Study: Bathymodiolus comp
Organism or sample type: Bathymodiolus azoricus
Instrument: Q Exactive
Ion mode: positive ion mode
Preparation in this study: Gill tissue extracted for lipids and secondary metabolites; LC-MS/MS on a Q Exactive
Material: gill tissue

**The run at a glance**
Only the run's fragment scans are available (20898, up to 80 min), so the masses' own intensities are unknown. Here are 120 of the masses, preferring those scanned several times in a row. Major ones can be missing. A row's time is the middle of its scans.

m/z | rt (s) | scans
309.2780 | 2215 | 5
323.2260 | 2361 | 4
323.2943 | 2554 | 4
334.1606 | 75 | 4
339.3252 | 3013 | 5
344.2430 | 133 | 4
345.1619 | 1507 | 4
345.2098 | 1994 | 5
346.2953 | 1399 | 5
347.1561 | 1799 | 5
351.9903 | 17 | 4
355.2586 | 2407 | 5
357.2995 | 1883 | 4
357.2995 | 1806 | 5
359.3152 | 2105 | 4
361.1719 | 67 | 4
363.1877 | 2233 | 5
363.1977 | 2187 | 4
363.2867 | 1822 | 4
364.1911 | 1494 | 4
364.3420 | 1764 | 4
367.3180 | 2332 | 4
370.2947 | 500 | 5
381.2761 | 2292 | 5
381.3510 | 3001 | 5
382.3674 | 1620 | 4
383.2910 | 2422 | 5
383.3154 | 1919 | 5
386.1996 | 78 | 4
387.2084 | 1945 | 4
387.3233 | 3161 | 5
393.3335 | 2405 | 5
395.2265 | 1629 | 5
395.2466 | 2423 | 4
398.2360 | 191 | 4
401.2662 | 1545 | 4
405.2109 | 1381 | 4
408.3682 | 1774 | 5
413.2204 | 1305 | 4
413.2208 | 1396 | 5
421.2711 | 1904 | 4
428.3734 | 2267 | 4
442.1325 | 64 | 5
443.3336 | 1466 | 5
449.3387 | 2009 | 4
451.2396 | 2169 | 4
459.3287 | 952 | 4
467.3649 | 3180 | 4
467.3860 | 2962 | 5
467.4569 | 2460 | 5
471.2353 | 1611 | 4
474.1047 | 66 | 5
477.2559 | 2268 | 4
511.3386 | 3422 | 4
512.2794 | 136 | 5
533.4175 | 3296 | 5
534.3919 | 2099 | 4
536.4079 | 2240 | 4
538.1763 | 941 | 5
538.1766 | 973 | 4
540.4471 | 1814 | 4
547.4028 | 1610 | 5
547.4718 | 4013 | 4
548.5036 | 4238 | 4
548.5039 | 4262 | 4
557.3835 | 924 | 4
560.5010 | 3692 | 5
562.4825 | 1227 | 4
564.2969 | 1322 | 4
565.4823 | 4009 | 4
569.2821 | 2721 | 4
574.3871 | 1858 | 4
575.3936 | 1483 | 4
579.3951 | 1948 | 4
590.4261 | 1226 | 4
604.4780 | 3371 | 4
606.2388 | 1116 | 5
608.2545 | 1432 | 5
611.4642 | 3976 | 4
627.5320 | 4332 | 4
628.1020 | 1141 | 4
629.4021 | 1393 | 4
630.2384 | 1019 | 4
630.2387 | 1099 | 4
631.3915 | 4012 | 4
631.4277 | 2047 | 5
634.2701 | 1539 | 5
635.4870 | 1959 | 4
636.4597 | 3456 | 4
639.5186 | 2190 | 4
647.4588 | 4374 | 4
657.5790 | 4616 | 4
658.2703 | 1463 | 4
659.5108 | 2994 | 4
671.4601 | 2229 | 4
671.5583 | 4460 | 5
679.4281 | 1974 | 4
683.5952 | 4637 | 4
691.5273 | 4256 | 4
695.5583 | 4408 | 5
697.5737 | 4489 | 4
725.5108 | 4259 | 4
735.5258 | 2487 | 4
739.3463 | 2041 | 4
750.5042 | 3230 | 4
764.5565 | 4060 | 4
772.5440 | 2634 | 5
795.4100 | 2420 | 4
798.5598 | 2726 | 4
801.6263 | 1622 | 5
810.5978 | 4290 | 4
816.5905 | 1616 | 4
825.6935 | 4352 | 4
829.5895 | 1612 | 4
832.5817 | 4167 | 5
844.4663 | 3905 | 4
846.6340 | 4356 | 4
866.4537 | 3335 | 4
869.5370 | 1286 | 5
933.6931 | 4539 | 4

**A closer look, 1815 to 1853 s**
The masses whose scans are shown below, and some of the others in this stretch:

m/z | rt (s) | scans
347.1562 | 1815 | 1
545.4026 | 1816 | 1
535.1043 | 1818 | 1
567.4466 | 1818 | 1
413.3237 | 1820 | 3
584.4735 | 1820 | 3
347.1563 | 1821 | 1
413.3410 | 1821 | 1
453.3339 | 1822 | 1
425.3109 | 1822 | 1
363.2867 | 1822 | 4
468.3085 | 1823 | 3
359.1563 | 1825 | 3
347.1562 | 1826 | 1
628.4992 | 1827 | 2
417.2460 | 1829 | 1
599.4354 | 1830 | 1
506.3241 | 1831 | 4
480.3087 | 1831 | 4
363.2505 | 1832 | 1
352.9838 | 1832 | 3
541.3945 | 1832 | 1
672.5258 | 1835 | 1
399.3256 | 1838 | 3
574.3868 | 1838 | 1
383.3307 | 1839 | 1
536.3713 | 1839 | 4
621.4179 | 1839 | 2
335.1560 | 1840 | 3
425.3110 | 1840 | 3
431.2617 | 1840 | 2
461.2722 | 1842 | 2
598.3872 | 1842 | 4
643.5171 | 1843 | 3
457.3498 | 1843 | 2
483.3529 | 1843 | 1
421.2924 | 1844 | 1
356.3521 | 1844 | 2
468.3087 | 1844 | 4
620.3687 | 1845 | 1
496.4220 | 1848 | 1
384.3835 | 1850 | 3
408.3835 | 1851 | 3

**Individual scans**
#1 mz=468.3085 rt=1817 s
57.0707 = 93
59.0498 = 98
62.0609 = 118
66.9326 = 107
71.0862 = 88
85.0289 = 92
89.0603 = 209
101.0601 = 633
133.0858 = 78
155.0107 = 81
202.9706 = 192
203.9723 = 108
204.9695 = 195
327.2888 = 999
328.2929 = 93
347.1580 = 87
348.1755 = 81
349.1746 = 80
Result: Level 3: LPE 17:0 | C22H46NO7P | [M+H]+.
Peak formulas, by exact mass: 327.2888: C20H39O3+; 155.0107: C3H8O5P+; 133.0858: C6H13O3+; 101.0601: C5H9O2+; 89.0603: C4H9O2+; 85.0289: C4H5O2+; 71.0862: C5H11+; 62.0609: C2H8NO+; 59.0498: C3H7O+; 57.0707: C4H9+

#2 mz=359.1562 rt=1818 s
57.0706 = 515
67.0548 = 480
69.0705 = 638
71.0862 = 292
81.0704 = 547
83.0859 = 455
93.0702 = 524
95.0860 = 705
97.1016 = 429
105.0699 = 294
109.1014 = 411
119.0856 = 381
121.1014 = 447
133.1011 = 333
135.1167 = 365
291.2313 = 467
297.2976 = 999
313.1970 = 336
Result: By mass alone: 135.1167 C10H15+, 133.1011 C10H13+, 121.1014 C9H13+, 119.0856 C9H11+, 109.1014 C8H13+, 105.0699 C8H9+, 97.1016 C7H13+, 95.0860 C7H11+, 93.0702 C7H9+, 83.0859 C6H11+, 81.0704 C6H9+, 71.0862 C5H11+, 69.0705 C5H9+, 67.0548 C5H7+, 57.0706 C4H9+.

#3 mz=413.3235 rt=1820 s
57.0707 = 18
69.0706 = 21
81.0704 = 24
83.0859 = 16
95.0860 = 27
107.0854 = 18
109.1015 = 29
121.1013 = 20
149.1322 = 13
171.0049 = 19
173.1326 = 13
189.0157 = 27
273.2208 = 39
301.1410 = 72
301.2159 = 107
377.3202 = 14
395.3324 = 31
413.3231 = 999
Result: By mass alone: 173.1326 C13H17+, 149.1322 C11H17+, 121.1013 C9H13+, 109.1015 C8H13+, 107.0854 C8H11+, 95.0860 C7H11+, 83.0859 C6H11+, 81.0704 C6H9+, 69.0706 C5H9+, 57.0707 C4H9+.

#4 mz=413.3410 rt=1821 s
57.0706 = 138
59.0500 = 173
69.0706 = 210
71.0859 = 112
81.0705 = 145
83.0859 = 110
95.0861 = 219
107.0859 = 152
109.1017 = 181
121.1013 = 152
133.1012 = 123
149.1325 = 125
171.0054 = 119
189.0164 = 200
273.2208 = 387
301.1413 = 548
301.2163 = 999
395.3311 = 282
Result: The ion is C28H45O2+.
Peak formulas, by exact mass: 395.3311: C28H43O+ loss of H2O; 301.2163: C20H29O2+; 149.1325: C11H17+; 133.1012: C10H13+; 121.1013: C9H13+; 109.1017: C8H13+; 107.0859: C8H11+; 95.0861: C7H11+; 83.0859: C6H11+; 81.0705: C6H9+; 71.0859: C5H11+; 69.0706: C5H9+; 59.0500: C3H7O+; 57.0706: C4H9+

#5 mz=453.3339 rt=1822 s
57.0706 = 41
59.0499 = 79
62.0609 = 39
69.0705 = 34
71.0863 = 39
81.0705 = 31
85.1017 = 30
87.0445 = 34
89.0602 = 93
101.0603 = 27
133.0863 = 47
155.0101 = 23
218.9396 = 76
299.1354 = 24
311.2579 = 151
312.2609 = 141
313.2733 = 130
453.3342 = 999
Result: By mass alone: 133.0863 C6H13O3+, 101.0603 C5H9O2+, 89.0602 C4H9O2+, 87.0445 C4H7O2+, 85.1017 C6H13+, 81.0705 C6H9+, 71.0863 C5H11+, 69.0705 C5H9+, 62.0609 C2H8NO+, 59.0499 C3H7O+, 57.0706 C4H9+.

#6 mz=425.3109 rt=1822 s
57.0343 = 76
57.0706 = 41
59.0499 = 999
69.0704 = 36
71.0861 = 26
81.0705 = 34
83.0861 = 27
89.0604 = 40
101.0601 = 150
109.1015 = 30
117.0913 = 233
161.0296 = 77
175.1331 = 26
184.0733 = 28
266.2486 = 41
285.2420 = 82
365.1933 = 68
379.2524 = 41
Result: [M+H]+ of C21H44O8. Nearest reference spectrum PPG (7), CC(O)COC(C)COC(C)COC(C)COC(C)COC(C)COC(C)CO; the fit is partial, so an isomer is as likely. Belongs to Organic oxygen compounds > Organooxygen compounds.
Peak formulas, by exact mass: 175.1331: C9H19O3+; 117.0913: C6H13O2+; 89.0604: C4H9O2+; 59.0499: C3H7O+; 57.0343: C3H5O+

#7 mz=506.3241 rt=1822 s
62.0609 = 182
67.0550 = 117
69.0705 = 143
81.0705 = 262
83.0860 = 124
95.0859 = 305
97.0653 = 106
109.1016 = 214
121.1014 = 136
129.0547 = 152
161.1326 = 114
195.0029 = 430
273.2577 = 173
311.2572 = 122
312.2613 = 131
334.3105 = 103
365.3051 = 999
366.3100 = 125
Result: [M+H]+ of LPE 20:2, C25H48NO7P (rule-based lipid annotation).
Peak formulas, by exact mass: 365.3051: C23H41O3+; 334.3105: C22H40NO+; 273.2577: C20H33+; 161.1326: C12H17+; 129.0547: C6H9O3+; 121.1014: C9H13+; 109.1016: C8H13+; 97.0653: C6H9O+; 95.0859: C7H11+; 83.0860: C6H11+; 81.0705: C6H9+; 69.0705: C5H9+; 67.0550: C5H7+; 62.0609: C2H8NO+

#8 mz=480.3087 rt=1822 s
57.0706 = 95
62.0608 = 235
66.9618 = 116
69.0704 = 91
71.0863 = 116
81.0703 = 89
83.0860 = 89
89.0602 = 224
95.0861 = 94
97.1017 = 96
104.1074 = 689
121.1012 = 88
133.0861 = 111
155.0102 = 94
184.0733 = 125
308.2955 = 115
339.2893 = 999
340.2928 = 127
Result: The ion is C23H47NO7P+. Class: Glycerophospholipids.
Peak formulas, by exact mass: 339.2893: C21H39O3+; 308.2955: C20H38NO+; 184.0733: C5H15NO4P+; 155.0102: C3H8O5P+; 133.0861: C6H13O3+; 121.1012: C9H13+; 104.1074: C5H14NO+; 97.1017: C7H13+; 95.0861: C7H11+; 89.0602: C4H9O2+; 83.0860: C6H11+; 81.0703: C6H9+; 71.0863: C5H11+; 69.0704: C5H9+; 62.0608: C2H8NO+; 57.0706: C4H9+

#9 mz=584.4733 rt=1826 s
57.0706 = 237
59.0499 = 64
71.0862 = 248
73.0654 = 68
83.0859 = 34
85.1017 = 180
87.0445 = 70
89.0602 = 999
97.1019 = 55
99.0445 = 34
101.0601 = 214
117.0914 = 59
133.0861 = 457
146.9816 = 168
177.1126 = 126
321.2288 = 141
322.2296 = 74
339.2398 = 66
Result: Tentatively CCCCCCCCCCCCCCOCCOCCOCCOCCOCCOCCOCCOCCO or a related isomer (C30H62O9, [M+NH4]+). Class: Organooxygen compounds.
Peak formulas, by exact mass: 339.2398: C16H35O7+; 321.2288: C16H33O6+; 177.1126: C8H17O4+; 133.0861: C6H13O3+; 117.0914: C6H13O2+; 101.0601: C5H9O2+; 97.1019: C7H13+; 89.0602: C4H9O2+; 87.0445: C4H7O2+; 85.1017: C6H13+; 73.0654: C4H9O+; 71.0862: C5H11+; 59.0499: C3H7O+; 57.0706: C4H9+

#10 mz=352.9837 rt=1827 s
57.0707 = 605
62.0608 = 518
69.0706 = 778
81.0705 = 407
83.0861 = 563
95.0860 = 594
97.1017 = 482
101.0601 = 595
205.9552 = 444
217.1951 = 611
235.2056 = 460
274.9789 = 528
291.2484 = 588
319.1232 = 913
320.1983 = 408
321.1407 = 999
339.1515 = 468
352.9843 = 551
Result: By mass alone: 101.0601 C5H9O2+, 97.1017 C7H13+, 95.0860 C7H11+, 83.0861 C6H11+, 81.0705 C6H9+, 69.0706 C5H9+, 62.0608 C2H8NO+.

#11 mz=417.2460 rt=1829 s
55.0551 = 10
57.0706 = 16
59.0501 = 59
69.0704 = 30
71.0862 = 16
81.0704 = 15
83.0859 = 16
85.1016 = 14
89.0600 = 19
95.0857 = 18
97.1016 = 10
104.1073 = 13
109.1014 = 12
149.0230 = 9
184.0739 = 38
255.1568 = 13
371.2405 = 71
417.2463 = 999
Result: Precursor loses CH2O2 to 371.2405. By mass alone: 109.1014 C8H13+, 104.1073 C5H14NO+, 97.1016 C7H13+, 95.0857 C7H11+, 89.0600 C4H9O2+, 85.1016 C6H13+, 83.0859 C6H11+, 81.0704 C6H9+, 71.0862 C5H11+, 69.0704 C5H9+, 57.0706 C4H9+, 55.0551 C4H7+.

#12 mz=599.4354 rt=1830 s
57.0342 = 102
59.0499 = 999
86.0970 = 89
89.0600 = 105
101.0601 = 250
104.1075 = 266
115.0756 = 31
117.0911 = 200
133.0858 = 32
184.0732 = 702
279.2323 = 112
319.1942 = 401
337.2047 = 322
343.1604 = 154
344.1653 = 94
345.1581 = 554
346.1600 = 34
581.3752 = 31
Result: By mass alone: 117.0911 C6H13O2+, 104.1075 C5H14NO+, 101.0601 C5H9O2+, 89.0600 C4H9O2+, 86.0970 C5H12N+, 59.0499 C3H7O+, 57.0342 C3H5O+.

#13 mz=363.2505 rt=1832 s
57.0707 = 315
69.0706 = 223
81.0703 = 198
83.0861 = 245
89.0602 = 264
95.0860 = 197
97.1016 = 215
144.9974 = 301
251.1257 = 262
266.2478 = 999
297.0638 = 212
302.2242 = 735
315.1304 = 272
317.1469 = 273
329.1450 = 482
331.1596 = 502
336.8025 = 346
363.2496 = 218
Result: Likely formula C20H36O4 ([M+Na]+, ion C20H36NaO4+).

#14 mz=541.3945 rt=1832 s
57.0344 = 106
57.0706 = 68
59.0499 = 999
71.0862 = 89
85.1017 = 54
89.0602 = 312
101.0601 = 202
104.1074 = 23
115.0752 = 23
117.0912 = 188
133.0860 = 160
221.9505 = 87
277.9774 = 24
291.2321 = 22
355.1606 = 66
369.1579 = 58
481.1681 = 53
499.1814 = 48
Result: [M+H]+ of C27H56O10; probably PPG (9), CC(O)COC(C)COC(C)COC(C)COC(C)COC(C)COC(C)COC(C)COC(C)CO or a near isomer. Class: Organooxygen compounds.
Peak formulas, by exact mass: 133.0860: C6H13O3+; 117.0912: C6H13O2+; 101.0601: C5H9O2+; 89.0602: C4H9O2+; 85.1017: C6H13+; 71.0862: C5H11+; 59.0499: C3H7O+; 57.0706: C4H9+; 57.0344: C3H5O+
Chance of each structure for C27H56O10 [M+H]+: 49% PPG (9), CC(O)COC(C)COC(C)COC(C)COC(C)COC(C)COC(C)COC(C)COC(C)CO; 51% something else

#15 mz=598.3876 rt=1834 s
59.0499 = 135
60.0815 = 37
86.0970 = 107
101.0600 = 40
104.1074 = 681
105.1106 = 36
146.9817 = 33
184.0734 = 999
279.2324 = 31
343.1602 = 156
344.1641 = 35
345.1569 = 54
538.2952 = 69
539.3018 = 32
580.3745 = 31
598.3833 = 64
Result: Tentatively the lipid LPC 24:5 (C32H56NO7P, [M+H]+).
Peak formulas, by exact mass: 598.3833: C32H57NO7P+ (precursor); 184.0734: C5H15NO4P+; 104.1074: C5H14NO+; 101.0600: C5H9O2+; 86.0970: C5H12N+; 59.0499: C3H7O+

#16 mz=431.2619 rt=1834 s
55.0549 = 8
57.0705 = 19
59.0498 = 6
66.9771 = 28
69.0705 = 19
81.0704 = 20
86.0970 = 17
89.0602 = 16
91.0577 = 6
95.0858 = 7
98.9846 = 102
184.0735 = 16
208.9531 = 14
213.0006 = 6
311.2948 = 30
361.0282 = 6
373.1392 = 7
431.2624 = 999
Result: By mass alone: 95.0858 C7H11+, 89.0602 C4H9O2+, 86.0970 C5H12N+, 81.0704 C6H9+, 69.0705 C5H9+, 59.0498 C3H7O+, 57.0705 C4H9+, 55.0549 C4H7+.

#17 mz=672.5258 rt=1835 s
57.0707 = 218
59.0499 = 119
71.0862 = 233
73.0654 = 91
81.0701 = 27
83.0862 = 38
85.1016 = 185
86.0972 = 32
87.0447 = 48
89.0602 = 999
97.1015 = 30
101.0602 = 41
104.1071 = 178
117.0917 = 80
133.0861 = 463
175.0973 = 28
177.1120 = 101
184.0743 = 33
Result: Tentatively CCCCCCCCCCCCCCOCCOCCOCCOCCOCCOCCOCCOCCOCCOCCO or a related isomer (C34H70O11, [M+NH4]+). Class: Organooxygen compounds.
Peak formulas, by exact mass: 177.1120: C8H17O4+; 133.0861: C6H13O3+; 117.0917: C6H13O2+; 101.0602: C5H9O2+; 89.0602: C4H9O2+; 87.0447: C4H7O2+; 85.1016: C6H13+; 73.0654: C4H9O+; 71.0862: C5H11+; 59.0499: C3H7O+; 57.0707: C4H9+

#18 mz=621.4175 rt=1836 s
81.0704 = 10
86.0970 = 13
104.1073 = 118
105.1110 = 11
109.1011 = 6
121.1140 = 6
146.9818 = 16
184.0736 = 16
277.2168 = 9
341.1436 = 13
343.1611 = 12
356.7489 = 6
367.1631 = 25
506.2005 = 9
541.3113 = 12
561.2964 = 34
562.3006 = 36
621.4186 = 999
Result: By mass alone: 109.1011 C8H13+, 104.1073 C5H14NO+, 86.0970 C5H12N+, 81.0704 C6H9+.

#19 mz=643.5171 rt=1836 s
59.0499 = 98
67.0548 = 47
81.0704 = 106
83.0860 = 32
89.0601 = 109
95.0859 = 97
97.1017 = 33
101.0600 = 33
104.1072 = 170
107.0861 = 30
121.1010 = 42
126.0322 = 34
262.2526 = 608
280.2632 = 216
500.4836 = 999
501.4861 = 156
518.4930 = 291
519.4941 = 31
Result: Tentatively CCCCCCCCCC=CCCC=CC(O)C(COP(=O)(O)CCN)NC(=O)CCCCCCCCCCCCCCC or a related isomer (C36H71N2O5P, [M+H]+). Class: Sphingolipids.
Peak formulas, by exact mass: 518.4930: C34H64NO2+; 500.4836: C34H62NO+; 280.2632: C18H34NO+; 262.2526: C18H32N+; 121.1010: C9H13+; 104.1072: C5H14NO+; 95.0859: C7H11+; 81.0704: C6H9+; 67.0548: C5H7+; 59.0499: C3H7O+
Chance of each structure for C36H71N2O5P [M+H]+: 37% CCCCCCCCCC=CCCC=CC(O)C(COP(=O)(O)CCN)NC(=O)CCCCCCCCCCCCCCC; 63% something else

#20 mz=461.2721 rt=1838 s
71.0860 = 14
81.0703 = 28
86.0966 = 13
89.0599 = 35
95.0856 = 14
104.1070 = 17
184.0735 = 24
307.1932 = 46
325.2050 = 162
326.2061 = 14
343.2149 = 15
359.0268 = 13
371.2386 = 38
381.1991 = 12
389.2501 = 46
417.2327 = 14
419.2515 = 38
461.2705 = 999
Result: By mass alone: 104.1070 C5H14NO+, 95.0856 C7H11+, 89.0599 C4H9O2+, 86.0966 C5H12N+, 81.0703 C6H9+, 71.0860 C5H11+.

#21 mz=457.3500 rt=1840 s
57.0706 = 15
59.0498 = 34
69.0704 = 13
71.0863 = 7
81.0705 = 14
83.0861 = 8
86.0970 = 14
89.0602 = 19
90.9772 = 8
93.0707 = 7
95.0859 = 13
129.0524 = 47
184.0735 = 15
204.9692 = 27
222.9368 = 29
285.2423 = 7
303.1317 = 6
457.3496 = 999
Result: By mass alone: 95.0859 C7H11+, 93.0707 C7H9+, 89.0602 C4H9O2+, 86.0970 C5H12N+, 83.0861 C6H11+, 81.0705 C6H9+, 71.0863 C5H11+, 69.0704 C5H9+, 59.0498 C3H7O+, 57.0706 C4H9+.

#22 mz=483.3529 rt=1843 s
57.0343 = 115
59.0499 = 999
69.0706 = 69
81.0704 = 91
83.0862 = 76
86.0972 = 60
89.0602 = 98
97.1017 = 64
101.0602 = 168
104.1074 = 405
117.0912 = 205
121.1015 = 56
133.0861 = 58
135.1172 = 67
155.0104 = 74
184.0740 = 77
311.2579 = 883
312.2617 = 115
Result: [M+H]+ of C24H50O9; probably PPG (8), CC(O)COC(C)COC(C)COC(C)COC(C)COC(C)COC(C)COC(C)CO or a near isomer.
Peak formulas, by exact mass: 135.1172: C10H15+; 133.0861: C6H13O3+; 121.1015: C9H13+; 117.0912: C6H13O2+; 101.0602: C5H9O2+; 97.1017: C7H13+; 89.0602: C4H9O2+; 83.0862: C6H11+; 81.0704: C6H9+; 69.0706: C5H9+; 59.0499: C3H7O+; 57.0343: C3H5O+
Chance of each structure for C24H50O9 [M+H]+: 21% PPG (8), CC(O)COC(C)COC(C)COC(C)COC(C)COC(C)COC(C)COC(C)CO; 13% CC(O)COC(C)COC(C)COC(C)COCC(C)OCC(C)OCC(C)OCC(C)O; 66% something else

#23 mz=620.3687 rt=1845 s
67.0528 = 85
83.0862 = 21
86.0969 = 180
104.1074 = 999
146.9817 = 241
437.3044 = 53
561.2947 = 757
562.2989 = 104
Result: Tentatively the lipid LPC 24:5 (C32H56NO7P, [M+Na]+).
Peak formulas, by exact mass: 561.2947: C29H47NaO7P+ loss of C3H9N; 146.9817: C2H5NaO4P+; 104.1074: C5H14NO+; 86.0969: C5H12N+

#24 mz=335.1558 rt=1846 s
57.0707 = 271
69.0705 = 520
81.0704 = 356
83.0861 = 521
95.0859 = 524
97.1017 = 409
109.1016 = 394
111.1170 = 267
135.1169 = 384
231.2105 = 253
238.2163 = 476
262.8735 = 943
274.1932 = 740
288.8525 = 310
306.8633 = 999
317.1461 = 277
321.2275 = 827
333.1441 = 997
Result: Precursor loses H2O to 317.1461. By mass alone: 135.1169 C10H15+, 111.1170 C8H15+, 109.1016 C8H13+, 97.1017 C7H13+, 95.0859 C7H11+, 83.0861 C6H11+, 81.0704 C6H9+, 69.0705 C5H9+, 57.0707 C4H9+.

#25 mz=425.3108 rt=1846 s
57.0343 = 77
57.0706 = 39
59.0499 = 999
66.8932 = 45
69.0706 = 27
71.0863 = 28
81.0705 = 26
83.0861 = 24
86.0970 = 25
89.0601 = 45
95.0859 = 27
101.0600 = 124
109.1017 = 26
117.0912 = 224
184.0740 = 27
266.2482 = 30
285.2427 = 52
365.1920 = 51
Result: Level 3: C21H44O8 | [M+H]+ | PPG (7) or isomer | CC(O)COC(C)COC(C)COC(C)COC(C)COC(C)COC(C)CO. Class: Organooxygen compounds.
Peak formulas, by exact mass: 117.0912: C6H13O2+; 89.0601: C4H9O2+; 59.0499: C3H7O+; 57.0343: C3H5O+

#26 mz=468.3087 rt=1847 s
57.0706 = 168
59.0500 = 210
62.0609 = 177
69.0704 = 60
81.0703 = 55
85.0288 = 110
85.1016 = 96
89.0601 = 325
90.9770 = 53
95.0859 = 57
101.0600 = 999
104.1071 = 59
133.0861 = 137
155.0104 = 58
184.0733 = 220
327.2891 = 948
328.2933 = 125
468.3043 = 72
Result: The ion is C22H47NO7P+. Class: Glycerophospholipids.
Peak formulas, by exact mass: 468.3043: C22H47NO7P+ (precursor); 327.2891: C20H39O3+; 184.0733: C5H15NO4P+; 155.0104: C3H8O5P+; 133.0861: C6H13O3+; 104.1071: C5H14NO+; 101.0600: C5H9O2+; 95.0859: C7H11+; 89.0601: C4H9O2+; 85.1016: C6H13+; 85.0288: C4H5O2+; 81.0703: C6H9+; 69.0704: C5H9+; 62.0609: C2H8NO+; 59.0500: C3H7O+; 57.0706: C4H9+

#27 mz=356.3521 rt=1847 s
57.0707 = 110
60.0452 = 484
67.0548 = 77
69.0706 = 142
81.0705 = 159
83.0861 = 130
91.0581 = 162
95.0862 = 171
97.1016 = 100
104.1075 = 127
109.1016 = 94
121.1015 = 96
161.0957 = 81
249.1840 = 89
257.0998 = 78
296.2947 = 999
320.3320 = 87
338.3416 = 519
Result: Likely formula C22H45NO2 ([M+H]+, ion C22H46NO2+).
Peak formulas, by exact mass: 338.3416: C22H44NO+ loss of H2O; 320.3320: C22H42N+ loss of 2 H2O; 296.2947: C19H38NO+ loss of C3H8O; 121.1015: C9H13+; 109.1016: C8H13+; 104.1075: C5H14NO+; 97.1016: C7H13+; 95.0862: C7H11+; 83.0861: C6H11+; 81.0705: C6H9+; 69.0706: C5H9+; 67.0548: C5H7+; 60.0452: C2H6NO+; 57.0707: C4H9+

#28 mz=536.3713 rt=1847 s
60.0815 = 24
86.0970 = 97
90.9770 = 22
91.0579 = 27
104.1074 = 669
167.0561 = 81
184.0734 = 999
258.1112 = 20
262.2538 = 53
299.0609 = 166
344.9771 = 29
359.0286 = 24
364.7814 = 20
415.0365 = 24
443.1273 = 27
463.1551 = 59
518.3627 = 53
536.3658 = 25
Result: lysophosphatidylcholine; LPC 19:1; C27H54NO7P; [M+H]+. The chain is known only by its carbons and double bonds.
Peak formulas, by exact mass: 518.3627: C27H53NO6P+ loss of H2O; 262.2538: C18H32N+; 184.0734: C5H15NO4P+; 104.1074: C5H14NO+; 86.0970: C5H12N+

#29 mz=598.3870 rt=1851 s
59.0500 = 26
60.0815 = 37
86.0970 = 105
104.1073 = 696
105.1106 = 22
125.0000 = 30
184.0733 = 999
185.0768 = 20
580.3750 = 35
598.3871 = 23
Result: LPC 24:5, C32H56NO7P, [M+H]+; lysophosphatidylcholine by its class-specific fragments.
Peak formulas, by exact mass: 598.3871: C32H57NO7P+ (precursor); 184.0733: C5H15NO4P+; 104.1073: C5H14NO+; 86.0970: C5H12N+

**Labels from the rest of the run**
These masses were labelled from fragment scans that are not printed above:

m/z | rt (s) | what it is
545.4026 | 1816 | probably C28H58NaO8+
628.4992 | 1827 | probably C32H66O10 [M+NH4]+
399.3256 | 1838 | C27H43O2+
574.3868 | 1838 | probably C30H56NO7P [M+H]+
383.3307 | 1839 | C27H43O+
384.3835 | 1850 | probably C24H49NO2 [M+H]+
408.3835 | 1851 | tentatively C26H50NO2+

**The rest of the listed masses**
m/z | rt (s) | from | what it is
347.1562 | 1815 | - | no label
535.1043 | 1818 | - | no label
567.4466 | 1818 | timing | probably [M+H]+ of the molecule that gives 584.4735 (tentatively CCCCCCCCCCCCCCOCCOCCOCCOCCOCCOCCOCCOCCO or an isomer), usually a lab contaminant
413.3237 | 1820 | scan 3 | no label
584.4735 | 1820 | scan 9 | tentatively CCCCCCCCCCCCCCOCCOCCOCCOCCOCCOCCOCCOCCO or an isomer, C30H62O9 [M+NH4]+, usually a lab contaminant
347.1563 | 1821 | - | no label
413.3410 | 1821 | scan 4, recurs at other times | C28H45O2+ (perhaps background, or a peak's tail)
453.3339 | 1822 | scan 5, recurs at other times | no label (perhaps background, or a peak's tail)
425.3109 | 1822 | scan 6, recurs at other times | tentatively PPG (7) or an isomer, C21H44O8 [M+H]+, usually a lab contaminant (perhaps background, or a peak's tail)
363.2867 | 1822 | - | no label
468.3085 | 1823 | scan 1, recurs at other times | LPE 17:0, C22H46NO7P [M+H]+ (perhaps background, or a peak's tail)
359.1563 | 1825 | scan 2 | no label
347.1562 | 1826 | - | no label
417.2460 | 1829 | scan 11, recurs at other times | no label (perhaps background, or a peak's tail)
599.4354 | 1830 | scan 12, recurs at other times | no label (perhaps background, or a peak's tail)
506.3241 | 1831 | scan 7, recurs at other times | LPE 20:2, C25H48NO7P [M+H]+ (perhaps background, or a peak's tail)
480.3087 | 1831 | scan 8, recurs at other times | C23H47NO7P+ (perhaps background, or a peak's tail)
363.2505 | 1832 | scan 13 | probably C20H36O4 [M+Na]+
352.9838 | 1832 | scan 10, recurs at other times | no label (perhaps background, or a peak's tail)
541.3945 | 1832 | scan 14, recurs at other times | likely PPG (9) or an isomer, C27H56O10 [M+H]+, usually a lab contaminant (perhaps background, or a peak's tail)
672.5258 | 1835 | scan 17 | tentatively CCCCCCCCCCCCCCOCCOCCOCCOCCOCCOCCOCCOCCOCCOCCO or an isomer, C34H70O11 [M+NH4]+, usually a lab contaminant
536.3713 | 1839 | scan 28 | LPC 19:1, C27H54NO7P [M+H]+
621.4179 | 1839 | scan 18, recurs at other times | no label (perhaps background, or a peak's tail)
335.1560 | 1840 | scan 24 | no label
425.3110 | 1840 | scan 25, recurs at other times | tentatively PPG (7) or an isomer, C21H44O8 [M+H]+, usually a lab contaminant (perhaps background, or a peak's tail)
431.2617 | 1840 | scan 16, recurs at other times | no label (perhaps background, or a peak's tail)
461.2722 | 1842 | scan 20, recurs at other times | no label (perhaps background, or a peak's tail)
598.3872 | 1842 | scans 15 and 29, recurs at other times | LPC 24:5, C32H56NO7P [M+H]+ (perhaps background, or a peak's tail)
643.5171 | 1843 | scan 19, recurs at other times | tentatively CCCCCCCCCC=CCCC=CC(O)C(COP(=O)(O)CCN)NC(=O)CCCCCCCCCCCCCCC or an isomer, C36H71N2O5P [M+H]+ (perhaps background, or a peak's tail)
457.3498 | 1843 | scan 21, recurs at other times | no label (perhaps background, or a peak's tail)
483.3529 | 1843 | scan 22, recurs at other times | likely PPG (8) or an isomer, C24H50O9 [M+H]+, usually a lab contaminant (perhaps background, or a peak's tail)
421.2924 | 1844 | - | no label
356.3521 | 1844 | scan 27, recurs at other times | probably C22H45NO2 [M+H]+ (perhaps background, or a peak's tail)
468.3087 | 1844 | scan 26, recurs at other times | C22H47NO7P+ (perhaps background, or a peak's tail)
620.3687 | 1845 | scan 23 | tentatively LPC 24:5, C32H56NO7P [M+Na]+
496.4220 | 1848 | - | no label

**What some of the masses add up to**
- At 1820 s, 2 masses probably come from one molecule, tentatively CCCCCCCCCCCCCCOCCOCCOCCOCCOCCOCCOCCOCCO or an isomer (C30H62O9), usually a lab contaminant: 584.4735 [M+NH4]+ and 567.4466 [M+H]+.